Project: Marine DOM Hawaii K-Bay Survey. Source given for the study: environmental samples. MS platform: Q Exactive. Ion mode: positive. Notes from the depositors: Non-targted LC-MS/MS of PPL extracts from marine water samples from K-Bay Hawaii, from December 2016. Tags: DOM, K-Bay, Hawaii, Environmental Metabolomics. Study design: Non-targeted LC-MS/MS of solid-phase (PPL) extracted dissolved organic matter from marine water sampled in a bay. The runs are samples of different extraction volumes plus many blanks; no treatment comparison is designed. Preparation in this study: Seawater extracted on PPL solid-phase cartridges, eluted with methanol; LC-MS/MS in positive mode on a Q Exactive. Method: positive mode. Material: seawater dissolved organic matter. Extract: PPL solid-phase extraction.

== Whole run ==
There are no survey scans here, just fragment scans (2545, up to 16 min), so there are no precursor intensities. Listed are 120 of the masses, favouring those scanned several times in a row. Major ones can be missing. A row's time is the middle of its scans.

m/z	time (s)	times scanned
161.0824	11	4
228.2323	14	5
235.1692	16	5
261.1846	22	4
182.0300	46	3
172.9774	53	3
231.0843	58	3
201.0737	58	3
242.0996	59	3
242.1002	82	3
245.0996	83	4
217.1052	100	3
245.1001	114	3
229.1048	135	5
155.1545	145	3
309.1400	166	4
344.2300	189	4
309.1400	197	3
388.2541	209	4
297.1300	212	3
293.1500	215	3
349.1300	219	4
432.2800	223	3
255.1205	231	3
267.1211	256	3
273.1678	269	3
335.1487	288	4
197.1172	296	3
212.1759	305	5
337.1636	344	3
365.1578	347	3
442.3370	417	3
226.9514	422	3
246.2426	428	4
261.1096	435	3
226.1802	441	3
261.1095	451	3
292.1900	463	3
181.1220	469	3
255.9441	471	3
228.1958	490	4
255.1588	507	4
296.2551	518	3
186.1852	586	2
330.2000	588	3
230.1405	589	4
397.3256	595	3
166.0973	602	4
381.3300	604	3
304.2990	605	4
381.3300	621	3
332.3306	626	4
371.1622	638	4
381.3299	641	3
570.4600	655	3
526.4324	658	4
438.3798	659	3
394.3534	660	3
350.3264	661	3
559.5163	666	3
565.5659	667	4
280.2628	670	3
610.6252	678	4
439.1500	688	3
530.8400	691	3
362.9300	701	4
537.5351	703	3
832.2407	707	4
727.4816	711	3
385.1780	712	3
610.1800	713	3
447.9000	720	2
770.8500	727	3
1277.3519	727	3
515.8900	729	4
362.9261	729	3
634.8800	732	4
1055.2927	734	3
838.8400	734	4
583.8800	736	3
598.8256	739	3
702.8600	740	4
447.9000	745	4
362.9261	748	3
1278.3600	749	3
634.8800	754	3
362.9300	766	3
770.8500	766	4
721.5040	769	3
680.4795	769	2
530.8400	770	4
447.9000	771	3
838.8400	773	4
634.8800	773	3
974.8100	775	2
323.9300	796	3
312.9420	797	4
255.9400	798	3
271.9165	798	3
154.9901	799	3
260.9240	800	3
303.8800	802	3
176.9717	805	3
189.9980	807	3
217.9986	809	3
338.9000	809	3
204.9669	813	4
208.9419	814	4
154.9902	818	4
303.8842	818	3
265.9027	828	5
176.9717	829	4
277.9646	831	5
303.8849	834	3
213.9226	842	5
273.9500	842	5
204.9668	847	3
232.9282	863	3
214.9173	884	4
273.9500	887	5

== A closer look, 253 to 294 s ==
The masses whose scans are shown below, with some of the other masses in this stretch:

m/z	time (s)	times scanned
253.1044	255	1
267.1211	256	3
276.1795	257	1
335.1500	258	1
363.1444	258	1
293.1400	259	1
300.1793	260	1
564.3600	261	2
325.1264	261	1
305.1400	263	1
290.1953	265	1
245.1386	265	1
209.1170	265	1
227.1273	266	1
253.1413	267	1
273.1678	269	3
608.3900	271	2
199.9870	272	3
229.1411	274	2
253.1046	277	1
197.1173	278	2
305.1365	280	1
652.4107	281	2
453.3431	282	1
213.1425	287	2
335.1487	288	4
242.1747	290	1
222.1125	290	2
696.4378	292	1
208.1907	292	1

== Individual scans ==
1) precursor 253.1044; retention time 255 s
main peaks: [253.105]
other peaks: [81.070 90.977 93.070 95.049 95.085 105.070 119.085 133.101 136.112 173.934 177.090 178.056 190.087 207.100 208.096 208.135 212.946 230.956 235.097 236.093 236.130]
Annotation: The ion is C11H18NaO5+. This ion alone may not settle the call.

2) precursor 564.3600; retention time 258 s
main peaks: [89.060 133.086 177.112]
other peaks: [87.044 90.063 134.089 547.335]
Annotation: Formula C24H50O13, ion [M+NH4]+. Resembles dodecaethylene glycol (OCCOCCOCCOCCOCCOCCOCCOCCOCCOCCOCCOCCO) but not peak for peak; possibly an isomer. (Organooxygen compounds).
Assigned peaks: 87.044 = C4H7O2+ | 89.060 = C4H9O2+ | 133.086 = C6H13O3+ | 177.112 = C8H17O4+ | 547.335 = C24H51O13+

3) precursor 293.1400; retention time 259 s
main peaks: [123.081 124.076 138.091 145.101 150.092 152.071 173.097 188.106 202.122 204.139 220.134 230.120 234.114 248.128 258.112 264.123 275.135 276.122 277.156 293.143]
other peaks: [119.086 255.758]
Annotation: Likely calcium adduct ion: CaC13H23N3O2+. Confidence 0.54.

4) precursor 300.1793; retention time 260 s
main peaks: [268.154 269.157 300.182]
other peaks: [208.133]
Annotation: The ion is C15H26NO5+. Confidence 0.90.
Assigned peaks: 208.133 = C12H18NO2+ | 268.154 = C14H22NO4+ | 300.182 = C15H26NO5+ precursor

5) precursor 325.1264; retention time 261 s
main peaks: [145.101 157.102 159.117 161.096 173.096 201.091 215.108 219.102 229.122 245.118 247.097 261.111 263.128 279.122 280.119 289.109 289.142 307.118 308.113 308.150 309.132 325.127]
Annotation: Tentative composition C16H21O7+. Confidence 0.57.
Assigned peaks: 145.101 = C11H13+ | 157.102 = C12H13+ | 159.117 = C12H15+ | 161.096 = C11H13O+ | 173.096 = C12H13O+ | 201.091 = C13H13O2+ | 215.108 = C14H15O2+ | 219.102 = C13H15O3+ | 229.122 = C15H17O2+ | 245.118 = C15H17O3+ | 247.097 = C14H15O4+ | 261.111 = C15H17O4+ | 263.128 = C15H19O4+ | 279.122 = C15H19O5+ | 289.109 = C16H17O5+ | 307.118 = C16H19O6+ | 325.127 = C16H21O7+ precursor

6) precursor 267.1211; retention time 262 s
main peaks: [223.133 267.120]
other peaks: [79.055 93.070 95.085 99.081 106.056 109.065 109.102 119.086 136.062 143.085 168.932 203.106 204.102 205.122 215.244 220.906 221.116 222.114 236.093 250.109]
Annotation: Neutral losses: CO2 to 223.133, CH2O2 to 221.116, CH2O2 + H2O to 203.106. No confident formula. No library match.

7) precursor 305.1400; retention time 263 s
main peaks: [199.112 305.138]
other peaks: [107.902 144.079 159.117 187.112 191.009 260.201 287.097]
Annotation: Tentative composition C17H21O5+. A better scan would help confirm this. Confidence 0.63.
Assigned peaks: 159.117 = C12H15+ | 187.112 = C13H15O+ | 199.112 = C14H15O+ | 305.138 = C17H21O5+ precursor

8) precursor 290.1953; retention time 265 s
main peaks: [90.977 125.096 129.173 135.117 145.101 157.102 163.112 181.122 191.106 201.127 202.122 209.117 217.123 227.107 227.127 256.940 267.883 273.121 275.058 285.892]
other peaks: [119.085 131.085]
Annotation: Tentative composition C14H28NO5+. Confidence 0.89.
Assigned peaks: 119.085 = C9H11+ | 125.096 = C8H13O+ | 131.085 = C10H11+ | 135.117 = C10H15+ | 145.101 = C11H13+ | 157.102 = C12H13+ | 163.112 = C11H15O+ | 181.122 = C11H17O2+ | 191.106 = C12H15O2+ | 201.127 = C14H17O+ | 202.122 = C13H16NO+ | 209.117 = C12H17O3+ | 227.127 = C12H19O4+

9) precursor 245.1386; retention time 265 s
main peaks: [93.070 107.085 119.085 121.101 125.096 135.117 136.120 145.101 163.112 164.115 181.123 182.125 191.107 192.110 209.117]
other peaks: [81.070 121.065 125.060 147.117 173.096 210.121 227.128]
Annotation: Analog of Hydroxysebacic acid (O=C(O)CCCCCCC(O)CC(=O)O); mass difference +26.0157, +C2H2. Formula C12H20O5, [M+H]+. Treat the relationship as a lead only.
Assigned peaks: 93.070 = C7H9+ | 119.085 = C9H11+ | 121.065 = C8H9O+ | 121.101 = C9H13+ | 125.060 = C7H9O2+ | 135.117 = C10H15+ | 145.101 = C11H13+ | 163.112 = C11H15O+ | 173.096 = C12H13O+ | 181.123 = C11H17O2+ | 191.107 = C12H15O2+ | 209.117 = C12H17O3+ | 227.128 = C12H19O4+

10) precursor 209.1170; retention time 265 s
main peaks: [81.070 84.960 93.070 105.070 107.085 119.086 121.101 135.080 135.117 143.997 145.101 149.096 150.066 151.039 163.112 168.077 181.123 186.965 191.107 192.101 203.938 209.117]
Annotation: Comes out with scan 9, and together they fit one molecule, C12H20O5, as [M+H]+ there and [M+H-2H2O]+ here. That would make the ion C12H17O3+.
Assigned peaks: 81.070 = C6H9+ | 93.070 = C7H9+ | 105.070 = C8H9+ | 107.085 = C8H11+ | 119.086 = C9H11+ | 121.101 = C9H13+ | 135.080 = C9H11O+ | 135.117 = C10H15+ | 145.101 = C11H13+ | 149.096 = C10H13O+ | 151.039 = C8H7O3+ | 163.112 = C11H15O+ | 181.123 = C11H17O2+ | 191.107 = C12H15O2+ | 209.117 = C12H17O3+ precursor

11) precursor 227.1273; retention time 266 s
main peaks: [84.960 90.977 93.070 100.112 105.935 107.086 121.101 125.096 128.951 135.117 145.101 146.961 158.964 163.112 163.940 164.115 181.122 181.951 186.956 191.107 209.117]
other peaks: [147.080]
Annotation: Elutes with scan 9, and the two masses fit one molecule, C12H20O5, as [M+H]+ there and [M+H-H2O]+ here. The ion is then C12H19O4+.

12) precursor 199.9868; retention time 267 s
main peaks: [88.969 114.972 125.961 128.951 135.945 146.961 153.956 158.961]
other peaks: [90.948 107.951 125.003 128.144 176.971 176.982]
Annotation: Likely inorganic or metal-containing ion. Confidence 0.80.

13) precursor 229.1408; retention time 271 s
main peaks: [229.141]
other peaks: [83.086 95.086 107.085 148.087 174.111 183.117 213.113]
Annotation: Ion C10H22NaO4+, likely [M+Na]+ of C10H22O4; structure open. Confidence 0.87. Likely class: Organooxygen compounds. This ion alone may not settle the call.
Assigned peaks: 83.086 = C6H11+ | 95.086 = C7H11+ | 107.085 = C8H11+ | 229.141 = C10H22NaO4+ precursor

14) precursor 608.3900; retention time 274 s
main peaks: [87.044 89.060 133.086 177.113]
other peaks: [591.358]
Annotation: C26H54O14, [M+NH4]+: HO-PEG13-OH or an isomer (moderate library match). OCCOCCOCCOCCOCCOCCOCCOCCOCCOCCOCCOCCOCCO.
Assigned peaks: 87.044 = C4H7O2+ | 89.060 = C4H9O2+ | 133.086 = C6H13O3+ | 177.113 = C8H17O4+

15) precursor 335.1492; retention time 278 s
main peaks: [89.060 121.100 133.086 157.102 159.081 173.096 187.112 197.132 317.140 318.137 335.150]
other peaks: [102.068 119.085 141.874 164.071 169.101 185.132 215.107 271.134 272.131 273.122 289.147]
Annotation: Tentative composition C18H23O6+. Confidence 0.77.
Assigned peaks: 89.060 = C4H9O2+ | 119.085 = C9H11+ | 121.100 = C9H13+ | 133.086 = C6H13O3+ | 157.102 = C12H13+ | 159.081 = C11H11O+ | 169.101 = C13H13+ | 173.096 = C12H13O+ | 185.132 = C14H17+ | 187.112 = C13H15O+ | 197.132 = C15H17+ | 215.107 = C14H15O2+ | 271.134 = C17H19O3+ | 317.140 = C18H21O5+ | 335.150 = C18H23O6+ precursor

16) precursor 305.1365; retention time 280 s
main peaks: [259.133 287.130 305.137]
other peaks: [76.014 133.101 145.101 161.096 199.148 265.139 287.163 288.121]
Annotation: Tentative composition C17H21O5+. A better scan would help confirm this. Confidence 0.71.
Assigned peaks: 133.101 = C10H13+ | 145.101 = C11H13+ | 161.096 = C11H13O+ | 199.148 = C15H19+ | 259.133 = C16H19O3+ | 287.130 = C17H19O4+ | 305.137 = C17H21O5+ precursor

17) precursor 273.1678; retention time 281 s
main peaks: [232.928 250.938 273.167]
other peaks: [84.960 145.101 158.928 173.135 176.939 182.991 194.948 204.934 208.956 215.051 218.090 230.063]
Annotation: Likely inorganic or metal-containing ion. Confidence 0.80.

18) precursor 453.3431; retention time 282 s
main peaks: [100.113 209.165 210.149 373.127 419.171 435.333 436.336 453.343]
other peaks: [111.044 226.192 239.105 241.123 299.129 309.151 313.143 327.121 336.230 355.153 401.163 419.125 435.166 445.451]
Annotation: The ion is C24H45N4O4+. A better scan would help confirm this. Confidence 0.96.
Assigned peaks: 100.113 = C6H14N+ | 111.044 = C6H7O2+ | 209.165 = C12H21N2O+ | 210.149 = C12H20NO2+ | 226.192 = C12H24N3O+ | 241.123 = C16H17O2+ | 336.230 = C18H30N3O3+ | 435.333 = C24H43N4O3+ | 453.343 = C24H45N4O4+ precursor

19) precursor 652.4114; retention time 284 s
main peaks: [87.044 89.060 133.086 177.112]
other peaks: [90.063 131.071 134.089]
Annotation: Formula C28H58O15, ion [M+NH4]+. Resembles HO-PEG14-OH (OCCOCCOCCOCCOCCOCCOCCOCCOCCOCCOCCOCCOCCOCCO) but not peak for peak; possibly an isomer.
Assigned peaks: 87.044 = C4H7O2+ | 89.060 = C4H9O2+ | 131.071 = C6H11O3+ | 133.086 = C6H13O3+ | 177.112 = C8H17O4+

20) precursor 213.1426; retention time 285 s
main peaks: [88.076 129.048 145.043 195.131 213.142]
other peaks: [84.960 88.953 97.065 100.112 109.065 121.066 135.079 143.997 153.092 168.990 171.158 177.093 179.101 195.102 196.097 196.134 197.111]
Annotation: No confident formula. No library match.

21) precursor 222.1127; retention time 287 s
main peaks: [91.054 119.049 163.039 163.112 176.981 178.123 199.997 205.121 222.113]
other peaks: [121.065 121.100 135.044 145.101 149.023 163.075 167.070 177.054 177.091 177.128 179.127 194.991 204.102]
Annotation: Tentative composition C12H16NO3+. Confidence 0.79.
Assigned peaks: 91.054 = C7H7+ | 119.049 = C8H7O+ | 121.065 = C8H9O+ | 121.100 = C9H13+ | 135.044 = C8H7O2+ | 145.101 = C11H13+ | 149.023 = C8H5O3+ | 163.039 = C9H7O3+ | 163.075 = C10H11O2+ | 163.112 = C11H15O+ | 167.070 = C9H11O3+ | 177.054 = C10H9O3+ | 177.091 = C11H13O2+ | 178.123 = C11H16NO+ | 204.102 = C12H14NO2+ | 222.113 = C12H16NO3+ precursor

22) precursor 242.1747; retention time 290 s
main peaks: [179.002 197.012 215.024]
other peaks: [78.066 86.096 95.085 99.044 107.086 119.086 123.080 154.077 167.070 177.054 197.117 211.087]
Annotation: Tentative composition C13H24NO3+. A better scan would help confirm this. Some main peaks are unassigned, so the spectrum may be mixed.

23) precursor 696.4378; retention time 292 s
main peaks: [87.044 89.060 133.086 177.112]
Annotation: [M+NH4]+ of C30H62O16, probably HO-PEG15-OH, OCCOCCOCCOCCOCCOCCOCCOCCOCCOCCOCCOCCOCCOCCOCCO. Confidence 0.89. Likely class: Organooxygen compounds.
Assigned peaks: 87.044 = C4H7O2+ | 89.060 = C4H9O2+ (piece *CCOCCO) | 133.086 = C6H13O3+ (piece *CCOCCOCCO) | 177.112 = C8H17O4+ (piece *CCOCCOCCOCCO)
Candidates for C30H62O16 [M+NH4]+, with the chance of each: HO-PEG15-OH, OCCOCCOCCOCCOCCOCCOCCOCCOCCOCCOCCOCCOCCOCCOCCO 0.89 | other 0.11

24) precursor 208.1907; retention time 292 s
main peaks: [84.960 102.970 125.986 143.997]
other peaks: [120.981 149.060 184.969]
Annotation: Likely inorganic or metal-containing ion. A better scan would help confirm this. Confidence 0.78.

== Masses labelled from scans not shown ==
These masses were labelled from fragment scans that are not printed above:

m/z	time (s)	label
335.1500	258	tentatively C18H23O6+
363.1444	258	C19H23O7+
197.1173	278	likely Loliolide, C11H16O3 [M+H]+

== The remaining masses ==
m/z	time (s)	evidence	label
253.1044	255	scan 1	probably C11H18NaO5+
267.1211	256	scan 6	unknown
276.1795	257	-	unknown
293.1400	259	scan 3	probably a calcium adduct ion
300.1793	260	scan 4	C15H26NO5+
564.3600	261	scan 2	tentatively dodecaethylene glycol or an isomer, C24H50O13 [M+NH4]+, usually a lab contaminant
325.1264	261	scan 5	tentatively C16H21O7+
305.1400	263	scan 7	tentatively C17H21O5+
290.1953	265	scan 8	tentatively C14H28NO5+
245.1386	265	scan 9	probably C12H20O5 [M+H]+
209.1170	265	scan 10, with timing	probably [M+H-2H2O]+ of the molecule that gives 245.1386 (C12H20O5)
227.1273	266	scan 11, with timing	probably [M+H-H2O]+ of the molecule that gives 245.1386 (C12H20O5)
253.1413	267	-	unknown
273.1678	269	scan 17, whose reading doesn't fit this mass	unknown
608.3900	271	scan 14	tentatively HO-PEG13-OH or an isomer, C26H54O14 [M+NH4]+, usually a lab contaminant
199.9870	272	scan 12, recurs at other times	probably an inorganic or metal-containing ion (perhaps background, or a peak's tail)
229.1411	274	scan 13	probably C10H22O4 [M+Na]+
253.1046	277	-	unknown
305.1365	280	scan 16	tentatively C17H21O5+
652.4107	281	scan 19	tentatively HO-PEG14-OH or an isomer, C28H58O15 [M+NH4]+, usually a lab contaminant
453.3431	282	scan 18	probably C24H45N4O4+
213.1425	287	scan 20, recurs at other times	unknown (perhaps background, or a peak's tail)
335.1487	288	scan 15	tentatively C18H23O6+
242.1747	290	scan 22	tentatively C13H24NO3+ (the spectrum may be mixed)
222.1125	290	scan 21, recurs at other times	tentatively C12H16NO3+ (perhaps background, or a peak's tail)
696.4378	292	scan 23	likely HO-PEG15-OH, C30H62O16 [M+NH4]+, usually a lab contaminant
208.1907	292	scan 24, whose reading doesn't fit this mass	unknown

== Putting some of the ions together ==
- At 265 s, 3 masses probably come from one molecule, C12H20O5: 245.1386 [M+H]+, 227.1273 [M+H-H2O]+ and 209.1170 [M+H-2H2O]+.